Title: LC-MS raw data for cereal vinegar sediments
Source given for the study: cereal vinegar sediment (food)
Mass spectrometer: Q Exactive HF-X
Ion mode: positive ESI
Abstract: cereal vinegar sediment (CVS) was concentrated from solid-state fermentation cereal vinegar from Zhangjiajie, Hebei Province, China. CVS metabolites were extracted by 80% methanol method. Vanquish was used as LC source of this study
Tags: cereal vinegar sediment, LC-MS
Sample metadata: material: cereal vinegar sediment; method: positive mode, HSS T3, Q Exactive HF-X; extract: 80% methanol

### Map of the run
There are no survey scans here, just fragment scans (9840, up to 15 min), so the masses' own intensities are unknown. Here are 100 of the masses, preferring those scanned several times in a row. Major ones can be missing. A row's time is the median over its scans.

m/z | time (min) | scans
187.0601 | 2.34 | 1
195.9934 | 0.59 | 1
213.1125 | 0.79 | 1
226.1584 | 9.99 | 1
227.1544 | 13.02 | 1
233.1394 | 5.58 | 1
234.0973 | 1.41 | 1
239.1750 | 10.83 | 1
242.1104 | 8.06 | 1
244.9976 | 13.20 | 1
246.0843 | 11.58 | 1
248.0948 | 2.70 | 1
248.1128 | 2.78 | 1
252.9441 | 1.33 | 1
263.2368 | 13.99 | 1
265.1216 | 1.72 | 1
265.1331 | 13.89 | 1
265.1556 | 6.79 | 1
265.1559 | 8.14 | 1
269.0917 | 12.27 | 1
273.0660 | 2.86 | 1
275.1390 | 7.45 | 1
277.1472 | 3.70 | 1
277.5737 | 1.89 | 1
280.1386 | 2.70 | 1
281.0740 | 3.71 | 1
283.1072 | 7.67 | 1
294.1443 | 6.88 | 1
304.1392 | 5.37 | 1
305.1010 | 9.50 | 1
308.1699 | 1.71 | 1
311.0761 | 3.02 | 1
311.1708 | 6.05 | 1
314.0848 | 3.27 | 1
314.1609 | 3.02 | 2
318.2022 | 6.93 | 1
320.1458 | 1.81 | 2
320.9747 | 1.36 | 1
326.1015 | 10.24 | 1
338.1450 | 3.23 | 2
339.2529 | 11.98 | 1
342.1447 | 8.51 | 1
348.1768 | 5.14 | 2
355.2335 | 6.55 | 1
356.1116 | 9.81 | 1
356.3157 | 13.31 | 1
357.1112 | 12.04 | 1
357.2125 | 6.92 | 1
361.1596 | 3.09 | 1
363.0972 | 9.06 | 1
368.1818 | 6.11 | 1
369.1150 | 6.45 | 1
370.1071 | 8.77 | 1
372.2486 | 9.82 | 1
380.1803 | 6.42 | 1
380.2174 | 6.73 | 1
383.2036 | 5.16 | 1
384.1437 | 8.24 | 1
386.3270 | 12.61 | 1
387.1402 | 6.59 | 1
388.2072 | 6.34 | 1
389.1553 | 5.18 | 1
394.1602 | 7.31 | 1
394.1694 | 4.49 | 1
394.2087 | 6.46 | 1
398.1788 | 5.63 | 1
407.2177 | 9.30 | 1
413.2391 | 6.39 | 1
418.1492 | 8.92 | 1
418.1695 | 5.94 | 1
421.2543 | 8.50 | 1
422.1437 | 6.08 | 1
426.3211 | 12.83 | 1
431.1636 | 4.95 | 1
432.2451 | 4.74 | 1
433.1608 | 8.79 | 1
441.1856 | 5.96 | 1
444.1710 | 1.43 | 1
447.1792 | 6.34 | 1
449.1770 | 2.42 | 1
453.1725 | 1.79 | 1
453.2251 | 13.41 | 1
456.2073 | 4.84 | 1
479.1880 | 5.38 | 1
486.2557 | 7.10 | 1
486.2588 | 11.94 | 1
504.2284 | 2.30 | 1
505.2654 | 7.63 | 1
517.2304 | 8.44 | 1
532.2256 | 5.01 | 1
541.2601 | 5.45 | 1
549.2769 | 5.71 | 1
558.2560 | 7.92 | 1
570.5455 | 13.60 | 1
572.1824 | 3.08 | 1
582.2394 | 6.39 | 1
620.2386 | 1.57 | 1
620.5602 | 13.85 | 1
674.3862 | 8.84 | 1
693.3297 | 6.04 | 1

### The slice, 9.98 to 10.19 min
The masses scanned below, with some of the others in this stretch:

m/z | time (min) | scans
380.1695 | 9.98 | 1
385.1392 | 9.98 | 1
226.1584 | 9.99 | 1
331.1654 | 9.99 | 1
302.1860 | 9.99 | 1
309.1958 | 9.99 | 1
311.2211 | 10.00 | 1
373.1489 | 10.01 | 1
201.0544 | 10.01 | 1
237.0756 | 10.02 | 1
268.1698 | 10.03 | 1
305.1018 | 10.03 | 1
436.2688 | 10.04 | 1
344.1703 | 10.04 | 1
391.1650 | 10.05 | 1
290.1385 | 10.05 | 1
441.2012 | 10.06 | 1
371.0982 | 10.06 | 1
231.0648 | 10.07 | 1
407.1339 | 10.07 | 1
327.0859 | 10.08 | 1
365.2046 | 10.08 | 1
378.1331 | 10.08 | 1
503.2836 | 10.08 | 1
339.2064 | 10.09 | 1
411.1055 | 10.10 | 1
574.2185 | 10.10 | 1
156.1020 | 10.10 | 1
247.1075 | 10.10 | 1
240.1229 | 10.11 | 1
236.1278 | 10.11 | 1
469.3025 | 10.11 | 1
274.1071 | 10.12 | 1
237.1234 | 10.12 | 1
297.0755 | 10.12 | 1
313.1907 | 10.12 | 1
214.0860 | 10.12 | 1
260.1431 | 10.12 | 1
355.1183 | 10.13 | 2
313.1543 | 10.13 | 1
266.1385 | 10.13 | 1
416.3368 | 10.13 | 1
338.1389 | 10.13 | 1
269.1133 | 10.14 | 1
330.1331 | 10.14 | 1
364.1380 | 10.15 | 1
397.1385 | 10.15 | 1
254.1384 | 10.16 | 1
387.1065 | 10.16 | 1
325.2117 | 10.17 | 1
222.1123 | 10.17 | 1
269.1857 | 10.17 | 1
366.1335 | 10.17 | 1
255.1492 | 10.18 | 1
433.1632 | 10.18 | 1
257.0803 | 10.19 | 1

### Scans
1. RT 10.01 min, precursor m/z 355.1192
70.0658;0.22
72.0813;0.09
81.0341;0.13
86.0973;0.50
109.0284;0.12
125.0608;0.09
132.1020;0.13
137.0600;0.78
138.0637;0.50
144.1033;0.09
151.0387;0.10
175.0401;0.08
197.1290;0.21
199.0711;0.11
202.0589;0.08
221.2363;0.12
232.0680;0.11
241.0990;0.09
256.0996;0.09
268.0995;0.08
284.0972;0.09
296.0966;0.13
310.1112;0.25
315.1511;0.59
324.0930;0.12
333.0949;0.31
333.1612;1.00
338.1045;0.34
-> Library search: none. Formula: undetermined. Fragments with one fitting formula: 125.0608 C7H9O2+, 109.0284 C6H5O2+, 86.0973 C5H12N+, 81.0341 C5H5O+, 72.0813 C4H10N+, 70.0658 C4H8N+.

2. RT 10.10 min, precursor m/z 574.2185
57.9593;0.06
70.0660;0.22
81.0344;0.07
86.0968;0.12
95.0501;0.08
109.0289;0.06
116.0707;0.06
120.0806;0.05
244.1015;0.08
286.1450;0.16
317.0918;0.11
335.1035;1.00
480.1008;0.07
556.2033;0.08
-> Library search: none. Formula: undetermined. Fragments with one fitting formula: 116.0707 C5H10NO2+, 109.0289 C6H5O2+, 95.0501 C6H7O+, 86.0968 C5H12N+.

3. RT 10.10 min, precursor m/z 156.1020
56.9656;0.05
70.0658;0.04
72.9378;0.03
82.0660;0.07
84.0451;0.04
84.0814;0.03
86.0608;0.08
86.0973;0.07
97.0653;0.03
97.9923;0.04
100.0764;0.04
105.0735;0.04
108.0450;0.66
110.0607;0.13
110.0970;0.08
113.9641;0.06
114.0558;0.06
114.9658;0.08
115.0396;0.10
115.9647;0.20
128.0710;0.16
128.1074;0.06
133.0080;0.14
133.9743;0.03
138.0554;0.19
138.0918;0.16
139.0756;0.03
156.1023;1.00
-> C8H14NO2+; most likely C8H13NO2 as [M+H]+. No structure assigned.
Peaks: m/z 70.0658 C4H8N+ (loss of C4H6O2); m/z 82.0660 C5H8N+ (loss of C3H6O2); m/z 84.0451 C4H6NO+ (loss of C4H8O); m/z 84.0814 C5H10N+ (loss of C3H4O2); m/z 86.0608 C4H8NO+ (loss of C4H6O); m/z 86.0973 C5H12N+ (loss of C3H2O2); m/z 97.0653 C6H9O+ (loss of C2H5NO); m/z 100.0764 C5H10NO+ (loss of C3H4O); m/z 108.0450 C6H6NO+; m/z 110.0607 C6H8NO+ (loss of C2H6O); m/z 110.0970 C7H12N+ (loss of CH2O2); m/z 114.0558 C5H8NO2+ (loss of C3H6); m/z 128.0710 C6H10NO2+ (loss of C2H4); m/z 128.1074 C7H14NO+ (loss of CO); m/z 138.0918 C8H12NO+ (loss of H2O); m/z 139.0756 C8H11O2+ (loss of NH3); m/z 156.1023 C8H14NO2+ (precursor)

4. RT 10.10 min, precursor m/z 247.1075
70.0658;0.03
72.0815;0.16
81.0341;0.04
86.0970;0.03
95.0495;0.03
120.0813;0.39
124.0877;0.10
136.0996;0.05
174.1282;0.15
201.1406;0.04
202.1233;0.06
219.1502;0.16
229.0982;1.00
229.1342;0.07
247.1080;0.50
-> Composition C13H15N2O3+; not identified further.
Peaks: m/z 72.0815 C4H10N+ (loss of C9H5NO3); m/z 81.0341 C5H5O+ (loss of C8H10N2O2); m/z 120.0813 C8H10N+ (loss of C5H5NO3); m/z 229.0982 C13H13N2O2+ (loss of H2O); m/z 247.1080 C13H15N2O3+ (precursor)

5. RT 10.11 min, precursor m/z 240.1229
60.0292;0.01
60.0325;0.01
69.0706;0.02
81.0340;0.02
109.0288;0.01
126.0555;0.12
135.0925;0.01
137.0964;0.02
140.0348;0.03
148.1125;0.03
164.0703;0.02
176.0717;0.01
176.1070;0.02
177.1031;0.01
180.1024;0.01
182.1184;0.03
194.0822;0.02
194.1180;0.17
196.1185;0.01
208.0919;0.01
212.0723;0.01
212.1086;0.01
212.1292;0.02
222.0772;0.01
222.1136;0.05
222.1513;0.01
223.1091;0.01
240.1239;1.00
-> C12H18NO4+; most likely C12H17NO4 as [M+H]+. No structure assigned.
Peaks: m/z 69.0706 C5H9+ (loss of C7H9NO4); m/z 81.0340 C5H5O+ (loss of C7H13NO3); m/z 109.0288 C6H5O2+ (loss of C6H13NO2); m/z 126.0555 C6H8NO2+ (loss of C6H10O2); m/z 137.0964 C9H13O+ (loss of C3H5NO3); m/z 140.0348 C6H6NO3+ (loss of C6H12O); m/z 148.1125 C10H14N+ (loss of C2H4O4); m/z 176.0717 C10H10NO2+; m/z 176.1070 C11H14NO+ (loss of CH2O2 + H2O); m/z 180.1024 C10H14NO2+ (loss of C2H4O2); m/z 182.1184 C10H16NO2+ (loss of C2H2O2); m/z 194.0822 C10H12NO3+ (loss of C2H6O); m/z 194.1180 C11H16NO2+ (loss of CH2O2); m/z 212.1292 C11H18NO3+ (loss of CO); m/z 222.1136 C12H16NO3+ (loss of H2O); m/z 240.1239 C12H18NO4+ (precursor)

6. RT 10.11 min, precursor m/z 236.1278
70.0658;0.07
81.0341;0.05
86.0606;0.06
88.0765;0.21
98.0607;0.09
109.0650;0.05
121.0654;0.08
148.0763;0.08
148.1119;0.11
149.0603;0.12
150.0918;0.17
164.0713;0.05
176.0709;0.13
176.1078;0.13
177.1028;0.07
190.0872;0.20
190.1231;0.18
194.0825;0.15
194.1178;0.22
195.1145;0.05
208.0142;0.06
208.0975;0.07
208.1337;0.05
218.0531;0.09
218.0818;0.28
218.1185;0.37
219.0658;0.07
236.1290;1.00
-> Composition C13H18NO3+; not identified further.
Peaks: m/z 70.0658 C4H8N+ (loss of C9H10O3); m/z 81.0341 C5H5O+ (loss of C8H13NO2); m/z 86.0606 C4H8NO+ (loss of C9H10O2); m/z 88.0765 C4H10NO+ (loss of C9H8O2); m/z 98.0607 C5H8NO+ (loss of C8H10O2); m/z 109.0650 C7H9O+ (loss of C6H9NO2); m/z 121.0654 C8H9O+ (loss of C5H9NO2); m/z 148.0763 C9H10NO+ (loss of C4H8O2); m/z 148.1119 C10H14N+ (loss of C3H4O3); m/z 149.0603 C9H9O2+ (loss of C4H9NO); m/z 150.0918 C9H12NO+ (loss of C4H6O2); m/z 164.0713 C9H10NO2+ (loss of C4H8O); m/z 176.0709 C10H10NO2+ (loss of C3H8O); m/z 176.1078 C11H14NO+ (loss of C2H4O2); m/z 190.0872 C11H12NO2+ (loss of C2H6O); m/z 190.1231 C12H16NO+ (loss of CH2O2); m/z 194.0825 C10H12NO3+ (loss of C3H6); m/z 194.1178 C11H16NO2+ (loss of C2H2O); m/z 208.0975 C11H14NO3+ (loss of C2H4); m/z 208.1337 C12H18NO2+ (loss of CO); m/z 218.1185 C13H16NO2+ (loss of H2O); m/z 236.1290 C13H18NO3+ (precursor)

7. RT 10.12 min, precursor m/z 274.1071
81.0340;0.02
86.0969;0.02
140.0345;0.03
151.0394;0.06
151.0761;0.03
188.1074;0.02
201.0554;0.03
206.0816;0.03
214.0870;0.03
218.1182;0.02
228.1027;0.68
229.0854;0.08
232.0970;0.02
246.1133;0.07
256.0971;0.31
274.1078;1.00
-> Composition C15H16NO4+; not identified further.
Peaks: m/z 140.0345 C6H6NO3+ (loss of C9H10O); m/z 151.0394 C8H7O3+ (loss of C7H9NO); m/z 201.0554 C12H9O3+ (loss of C3H7NO); m/z 214.0870 C13H12NO2+ (loss of C2H4O2); m/z 228.1027 C14H14NO2+ (loss of CH2O2); m/z 246.1133 C14H16NO3+ (loss of CO); m/z 256.0971 C15H14NO3+ (loss of H2O); m/z 274.1078 C15H16NO4+ (precursor)

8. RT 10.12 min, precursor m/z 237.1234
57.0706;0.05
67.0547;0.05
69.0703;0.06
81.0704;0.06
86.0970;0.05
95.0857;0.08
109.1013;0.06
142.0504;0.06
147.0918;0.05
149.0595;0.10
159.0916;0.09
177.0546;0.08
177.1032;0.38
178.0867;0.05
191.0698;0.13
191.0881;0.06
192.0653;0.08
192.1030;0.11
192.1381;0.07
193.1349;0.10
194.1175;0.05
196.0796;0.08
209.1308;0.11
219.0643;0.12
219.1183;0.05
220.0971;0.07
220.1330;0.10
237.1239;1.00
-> Composition C12H17N2O3+; not identified further.
Peaks: m/z 57.0706 C4H9+ (loss of C8H8N2O3); m/z 67.0547 C5H7+ (loss of C7H10N2O3); m/z 69.0703 C5H9+ (loss of C7H8N2O3); m/z 81.0704 C6H9+ (loss of C6H8N2O3); m/z 86.0970 C5H12N+ (loss of C7H5NO3); m/z 95.0857 C7H11+ (loss of C5H6N2O3); m/z 109.1013 C8H13+ (loss of C4H4N2O3); m/z 142.0504 C6H8NO3+ (loss of C6H9N); m/z 147.0918 C9H11N2+ (loss of C3H6O3); m/z 149.0595 C9H9O2+ (loss of C3H8N2O); m/z 159.0916 C10H11N2+ (loss of C2H6O3); m/z 177.0546 C10H9O3+ (loss of C2H8N2); m/z 177.1032 C10H13N2O+ (loss of C2H4O2); m/z 178.0867 C10H12NO2+ (loss of C2H5NO); m/z 192.1030 C11H14NO2+ (loss of CH3NO); m/z 193.1349 C11H17N2O+ (loss of CO2); m/z 194.1175 C11H16NO2+ (loss of HNCO); m/z 220.0971 C12H14NO3+ (loss of NH3); m/z 237.1239 C12H17N2O3+ (precursor)

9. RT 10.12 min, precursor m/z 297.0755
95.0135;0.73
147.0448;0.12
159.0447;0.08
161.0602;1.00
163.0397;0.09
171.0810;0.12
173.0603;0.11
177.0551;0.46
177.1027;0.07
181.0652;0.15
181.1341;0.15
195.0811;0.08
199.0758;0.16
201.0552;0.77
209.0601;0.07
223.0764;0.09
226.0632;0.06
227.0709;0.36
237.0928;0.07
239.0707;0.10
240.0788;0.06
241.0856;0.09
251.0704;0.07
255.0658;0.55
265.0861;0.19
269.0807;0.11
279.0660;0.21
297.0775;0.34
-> Composition C17H13O5+; not identified further.
Peaks: m/z 95.0135 C5H3O2+; m/z 147.0448 C9H7O2+ (loss of C8H6O3); m/z 159.0447 C10H7O2+ (loss of C7H6O3); m/z 161.0602 C10H9O2+ (loss of C7H4O3); m/z 163.0397 C9H7O3+ (loss of C8H6O2); m/z 173.0603 C11H9O2+ (loss of C6H4O3); m/z 177.0551 C10H9O3+ (loss of C7H4O2); m/z 181.0652 C13H9O+ (loss of C4H4O4); m/z 195.0811 C14H11O+ (loss of C3H2O4); m/z 199.0758 C13H11O2+ (loss of C4H2O3); m/z 201.0552 C12H9O3+ (loss of C5H4O2); m/z 209.0601 C14H9O2+ (loss of C3H4O3); m/z 223.0764 C15H11O2+ (loss of C2H2O3); m/z 227.0709 C14H11O3+ (loss of C3H2O2); m/z 239.0707 C15H11O3+ (loss of C2H2O2); m/z 251.0704 C16H11O3+ (loss of CH2O2); m/z 255.0658 C15H11O4+ (loss of C2H2O); m/z 279.0660 C17H11O4+ (loss of H2O); m/z 297.0775 C17H13O5+ (precursor)

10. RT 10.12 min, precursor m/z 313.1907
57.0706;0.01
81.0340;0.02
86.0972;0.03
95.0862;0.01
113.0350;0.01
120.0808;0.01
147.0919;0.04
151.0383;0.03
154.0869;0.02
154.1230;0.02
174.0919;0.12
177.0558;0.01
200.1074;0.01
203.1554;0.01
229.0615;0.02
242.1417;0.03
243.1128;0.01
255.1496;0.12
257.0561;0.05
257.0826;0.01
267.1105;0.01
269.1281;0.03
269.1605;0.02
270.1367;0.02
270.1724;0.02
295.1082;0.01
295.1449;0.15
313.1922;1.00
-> Tentative composition C19H25N2O2+.
Peaks: m/z 57.0706 C4H9+; m/z 81.0340 C5H5O+; m/z 86.0972 C5H12N+; m/z 95.0862 C7H11+; m/z 113.0350 C4H5N2O2+; m/z 120.0808 C8H10N+ (loss of C11H15NO2); m/z 147.0919 C9H11N2+ (loss of C10H14O2); m/z 154.0869 C8H12NO2+ (loss of C11H13N); m/z 154.1230 C9H16NO+ (loss of C10H9NO); m/z 174.0919 C11H12NO+ (loss of C8H13NO); m/z 200.1074 C13H14NO+ (loss of C6H11NO); m/z 203.1554 C13H19N2+ (loss of C6H6O2); m/z 242.1417 C15H18N2O+•; m/z 255.1496 C16H19N2O+ (loss of C3H6O); m/z 270.1367 C16H18N2O2+•; m/z 313.1922 C19H25N2O2+ (precursor)

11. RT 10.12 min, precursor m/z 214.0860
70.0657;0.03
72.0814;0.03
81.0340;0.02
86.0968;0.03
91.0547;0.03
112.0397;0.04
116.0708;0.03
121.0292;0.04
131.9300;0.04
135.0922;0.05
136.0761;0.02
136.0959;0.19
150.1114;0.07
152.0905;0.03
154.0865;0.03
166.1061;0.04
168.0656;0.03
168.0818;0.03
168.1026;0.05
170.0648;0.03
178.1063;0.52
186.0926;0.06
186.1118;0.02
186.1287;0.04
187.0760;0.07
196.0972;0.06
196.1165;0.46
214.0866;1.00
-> Tentative composition C13H12NO2+. May be an in-source fragment.

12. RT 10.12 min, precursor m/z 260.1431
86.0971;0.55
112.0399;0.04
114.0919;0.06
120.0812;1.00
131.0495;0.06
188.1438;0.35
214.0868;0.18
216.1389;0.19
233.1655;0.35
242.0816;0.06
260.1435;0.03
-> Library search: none. Tentative formulas, best first: C19H18N+ 0.91. Fragments with one fitting formula: 120.0812 C8H10N+, 86.0971 C5H12N+.

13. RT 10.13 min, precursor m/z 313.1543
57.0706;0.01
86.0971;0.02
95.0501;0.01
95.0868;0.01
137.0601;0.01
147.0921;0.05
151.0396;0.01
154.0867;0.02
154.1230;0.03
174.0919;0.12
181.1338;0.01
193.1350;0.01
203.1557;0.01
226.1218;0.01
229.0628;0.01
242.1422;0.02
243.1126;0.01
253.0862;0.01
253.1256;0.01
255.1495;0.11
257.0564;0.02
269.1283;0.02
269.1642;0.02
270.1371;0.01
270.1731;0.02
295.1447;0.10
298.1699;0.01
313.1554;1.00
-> C18H21N2O3+; most likely C18H20N2O3 as [M+H]+. No structure assigned.
Peaks: m/z 57.0706 C4H9+; m/z 86.0971 C5H12N+; m/z 95.0501 C6H7O+; m/z 95.0868 C7H11+; m/z 137.0601 C8H9O2+ (loss of C10H12N2O); m/z 147.0921 C9H11N2+ (loss of C9H10O3); m/z 151.0396 C8H7O3+ (loss of C10H14N2); m/z 154.0867 C8H12NO2+ (loss of C10H9NO); m/z 154.1230 C9H16NO+ (loss of C9H5NO2); m/z 174.0919 C11H12NO+ (loss of C7H9NO2); m/z 181.1338 C10H17N2O+ (loss of C8H4O2); m/z 193.1350 C11H17N2O+ (loss of C7H4O2); m/z 229.0628 C12H9N2O3+ (loss of C6H12); m/z 242.1422 C15H18N2O+•; m/z 253.0862 C16H13O3+ (loss of C2H8N2); m/z 255.1495 C16H19N2O+ (loss of C2H2O2); m/z 295.1447 C18H19N2O2+ (loss of H2O); m/z 313.1554 C18H21N2O3+ (precursor)

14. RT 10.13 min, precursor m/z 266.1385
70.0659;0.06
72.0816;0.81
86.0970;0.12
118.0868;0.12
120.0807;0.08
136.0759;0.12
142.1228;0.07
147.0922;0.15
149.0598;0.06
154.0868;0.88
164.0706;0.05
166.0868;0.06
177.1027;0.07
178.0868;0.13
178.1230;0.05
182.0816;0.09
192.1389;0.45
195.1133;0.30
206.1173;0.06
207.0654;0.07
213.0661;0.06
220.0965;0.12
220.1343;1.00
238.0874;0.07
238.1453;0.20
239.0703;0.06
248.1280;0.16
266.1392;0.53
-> Composition C14H20NO4+; not identified further.
Peaks: m/z 70.0659 C4H8N+ (loss of C10H12O4); m/z 72.0816 C4H10N+ (loss of C10H10O4); m/z 86.0970 C5H12N+ (loss of C9H8O4); m/z 118.0868 C5H12NO2+ (loss of C9H8O2); m/z 120.0807 C8H10N+ (loss of C6H10O4); m/z 136.0759 C8H10NO+ (loss of C6H10O3); m/z 142.1228 C8H16NO+ (loss of C6H4O3); m/z 149.0598 C9H9O2+ (loss of C5H11NO2); m/z 154.0868 C8H12NO2+ (loss of C6H8O2); m/z 164.0706 C9H10NO2+ (loss of C5H10O2); m/z 166.0868 C9H12NO2+ (loss of C5H8O2); m/z 178.0868 C10H12NO2+ (loss of C4H8O2); m/z 178.1230 C11H16NO+ (loss of C3H4O3); m/z 182.0816 C9H12NO3+ (loss of C5H8O); m/z 192.1389 C12H18NO+ (loss of C2H2O3); m/z 207.0654 C11H11O4+ (loss of C3H9N); m/z 220.1343 C13H18NO2+ (loss of CH2O2); m/z 238.1453 C13H20NO3+ (loss of CO); m/z 266.1392 C14H20NO4+ (precursor)

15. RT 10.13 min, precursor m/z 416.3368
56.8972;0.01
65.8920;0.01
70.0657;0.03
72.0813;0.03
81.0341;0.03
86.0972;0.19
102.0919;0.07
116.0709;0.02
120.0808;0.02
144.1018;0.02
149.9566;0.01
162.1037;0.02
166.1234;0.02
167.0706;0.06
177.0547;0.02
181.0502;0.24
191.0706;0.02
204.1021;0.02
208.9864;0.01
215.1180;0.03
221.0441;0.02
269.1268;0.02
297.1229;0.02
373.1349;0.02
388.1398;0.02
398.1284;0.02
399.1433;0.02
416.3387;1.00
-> Tentative composition C23H46NO5+.
Peaks: m/z 70.0657 C4H8N+; m/z 72.0813 C4H10N+; m/z 81.0341 C5H5O+; m/z 86.0972 C5H12N+; m/z 102.0919 C5H12NO+; m/z 116.0709 C5H10NO2+; m/z 120.0808 C8H10N+; m/z 144.1018 C7H14NO2+; m/z 166.1234 C10H16NO+; m/z 167.0706 C9H11O3+; m/z 416.3387 C23H46NO5+ (precursor)

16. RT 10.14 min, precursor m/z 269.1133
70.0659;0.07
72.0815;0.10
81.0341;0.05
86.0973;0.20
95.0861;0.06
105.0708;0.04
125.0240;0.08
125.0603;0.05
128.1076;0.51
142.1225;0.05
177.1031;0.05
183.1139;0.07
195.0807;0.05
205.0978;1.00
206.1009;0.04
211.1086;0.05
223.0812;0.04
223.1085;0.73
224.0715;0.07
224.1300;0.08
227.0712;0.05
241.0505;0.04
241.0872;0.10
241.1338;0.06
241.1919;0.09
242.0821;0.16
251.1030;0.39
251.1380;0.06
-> Composition C12H17N2O5+; not identified further.
Peaks: m/z 70.0659 C4H8N+ (loss of C8H9NO5); m/z 72.0815 C4H10N+ (loss of C8H7NO5); m/z 81.0341 C5H5O+ (loss of C7H12N2O4); m/z 86.0973 C5H12N+ (loss of C7H5NO5); m/z 95.0861 C7H11+ (loss of C5H6N2O5); m/z 125.0240 C6H5O3+ (loss of C6H12N2O2); m/z 125.0603 C7H9O2+ (loss of C5H8N2O3); m/z 128.1076 C7H14NO+ (loss of C5H3NO4); m/z 177.1031 C10H13N2O+ (loss of C2H4O4); m/z 183.1139 C9H15N2O2+ (loss of C3H2O3); m/z 205.0978 C11H13N2O2+ (loss of CH2O2 + H2O); m/z 211.1086 C10H15N2O3+ (loss of C2H2O2); m/z 223.1085 C11H15N2O3+ (loss of CH2O2); m/z 251.1030 C12H15N2O4+ (loss of H2O)

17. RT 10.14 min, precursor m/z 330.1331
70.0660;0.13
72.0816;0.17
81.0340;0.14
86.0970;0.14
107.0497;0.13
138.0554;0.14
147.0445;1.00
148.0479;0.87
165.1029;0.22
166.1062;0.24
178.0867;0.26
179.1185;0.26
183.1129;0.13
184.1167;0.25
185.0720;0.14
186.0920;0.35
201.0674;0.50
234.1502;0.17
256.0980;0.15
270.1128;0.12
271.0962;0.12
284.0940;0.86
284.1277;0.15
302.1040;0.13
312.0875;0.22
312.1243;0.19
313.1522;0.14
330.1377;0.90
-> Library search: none. Formula: undetermined. Neutral losses: H2O to 312.1243, C2H4 to 302.1040, C2H4O2 to 270.1128. Fragments with one fitting formula: 165.1029 C9H13N2O+, 138.0554 C7H8NO2+, 107.0497 C7H7O+, 86.0970 C5H12N+, 81.0340 C5H5O+, 72.0816 C4H10N+, 70.0660 C4H8N+.

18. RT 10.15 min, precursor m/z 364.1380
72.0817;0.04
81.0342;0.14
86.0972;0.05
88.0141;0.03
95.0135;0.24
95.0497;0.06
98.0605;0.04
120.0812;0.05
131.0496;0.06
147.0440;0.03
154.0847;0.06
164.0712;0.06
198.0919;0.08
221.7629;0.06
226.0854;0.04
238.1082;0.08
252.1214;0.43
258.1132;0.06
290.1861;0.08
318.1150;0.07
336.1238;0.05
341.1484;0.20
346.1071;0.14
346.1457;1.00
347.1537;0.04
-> Tentative composition C18H22NO7+. This scan alone may not settle the call.

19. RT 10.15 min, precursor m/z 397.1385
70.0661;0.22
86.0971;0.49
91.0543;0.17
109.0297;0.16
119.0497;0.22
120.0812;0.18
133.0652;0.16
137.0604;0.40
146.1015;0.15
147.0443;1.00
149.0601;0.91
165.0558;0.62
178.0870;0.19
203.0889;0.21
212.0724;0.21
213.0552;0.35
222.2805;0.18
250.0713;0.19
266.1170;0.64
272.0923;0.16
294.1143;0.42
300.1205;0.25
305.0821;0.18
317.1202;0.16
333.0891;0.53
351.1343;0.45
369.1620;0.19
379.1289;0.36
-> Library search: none. Formula: undetermined. Neutral losses: H2O to 379.1289, CH2O2 to 351.1343. Fragments with one fitting formula: 137.0604 C8H9O2+, 120.0812 C8H10N+, 91.0543 C7H7+, 86.0971 C5H12N+.

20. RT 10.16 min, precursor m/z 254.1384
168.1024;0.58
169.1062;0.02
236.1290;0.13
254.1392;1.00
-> Composition C13H20NO4+; not identified further.
Peaks: m/z 168.1024 C9H14NO2+ (loss of C4H6O2); m/z 236.1290 C13H18NO3+ (loss of H2O); m/z 254.1392 C13H20NO4+ (precursor)

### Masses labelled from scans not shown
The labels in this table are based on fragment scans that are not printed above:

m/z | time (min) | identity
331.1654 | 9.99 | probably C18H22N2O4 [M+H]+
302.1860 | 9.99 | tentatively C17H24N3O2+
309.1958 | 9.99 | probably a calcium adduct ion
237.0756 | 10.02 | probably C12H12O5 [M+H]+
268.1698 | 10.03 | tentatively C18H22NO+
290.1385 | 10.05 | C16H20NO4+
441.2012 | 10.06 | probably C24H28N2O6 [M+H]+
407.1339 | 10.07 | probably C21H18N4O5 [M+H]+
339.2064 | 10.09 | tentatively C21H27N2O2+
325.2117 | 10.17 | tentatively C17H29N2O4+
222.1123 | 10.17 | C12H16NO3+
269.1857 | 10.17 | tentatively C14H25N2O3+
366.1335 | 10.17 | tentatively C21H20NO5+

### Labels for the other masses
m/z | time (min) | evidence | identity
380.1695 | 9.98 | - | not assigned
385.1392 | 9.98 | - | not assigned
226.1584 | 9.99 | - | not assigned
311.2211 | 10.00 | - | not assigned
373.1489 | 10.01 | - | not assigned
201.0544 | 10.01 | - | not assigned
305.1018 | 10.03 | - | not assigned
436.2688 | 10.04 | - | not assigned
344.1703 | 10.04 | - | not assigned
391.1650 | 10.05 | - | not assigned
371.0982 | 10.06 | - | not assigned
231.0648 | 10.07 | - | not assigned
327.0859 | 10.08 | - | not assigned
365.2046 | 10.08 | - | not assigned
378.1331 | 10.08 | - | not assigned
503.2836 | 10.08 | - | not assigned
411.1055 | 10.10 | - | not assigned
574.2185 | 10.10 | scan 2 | not assigned
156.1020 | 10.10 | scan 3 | probably C8H13NO2 [M+H]+
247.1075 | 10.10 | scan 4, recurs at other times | C13H15N2O3+ (perhaps background, or a peak's tail)
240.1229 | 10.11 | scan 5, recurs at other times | probably C12H17NO4 [M+H]+ (perhaps background, or a peak's tail)
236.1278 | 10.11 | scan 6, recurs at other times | C13H18NO3+ (perhaps background, or a peak's tail)
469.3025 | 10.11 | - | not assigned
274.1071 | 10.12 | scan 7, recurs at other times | C15H16NO4+ (perhaps background, or a peak's tail)
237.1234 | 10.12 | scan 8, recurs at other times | C12H17N2O3+ (perhaps background, or a peak's tail)
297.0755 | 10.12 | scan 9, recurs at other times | C17H13O5+ (perhaps background, or a peak's tail)
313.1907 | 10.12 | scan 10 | tentatively C19H25N2O2+
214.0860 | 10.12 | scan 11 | tentatively C13H12NO2+
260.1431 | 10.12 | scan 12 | not assigned
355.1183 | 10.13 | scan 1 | not assigned
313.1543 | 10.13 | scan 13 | probably C18H20N2O3 [M+H]+
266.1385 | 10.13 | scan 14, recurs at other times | C14H20NO4+ (perhaps background, or a peak's tail)
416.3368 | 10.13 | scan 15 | tentatively C23H46NO5+
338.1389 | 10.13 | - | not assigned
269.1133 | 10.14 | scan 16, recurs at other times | C12H17N2O5+ (perhaps background, or a peak's tail)
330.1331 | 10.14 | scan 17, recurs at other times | not assigned (perhaps background, or a peak's tail)
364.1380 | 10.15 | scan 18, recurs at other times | tentatively C18H22NO7+ (perhaps background, or a peak's tail)
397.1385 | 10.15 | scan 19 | not assigned
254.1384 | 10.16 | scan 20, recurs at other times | C13H20NO4+ (perhaps background, or a peak's tail)
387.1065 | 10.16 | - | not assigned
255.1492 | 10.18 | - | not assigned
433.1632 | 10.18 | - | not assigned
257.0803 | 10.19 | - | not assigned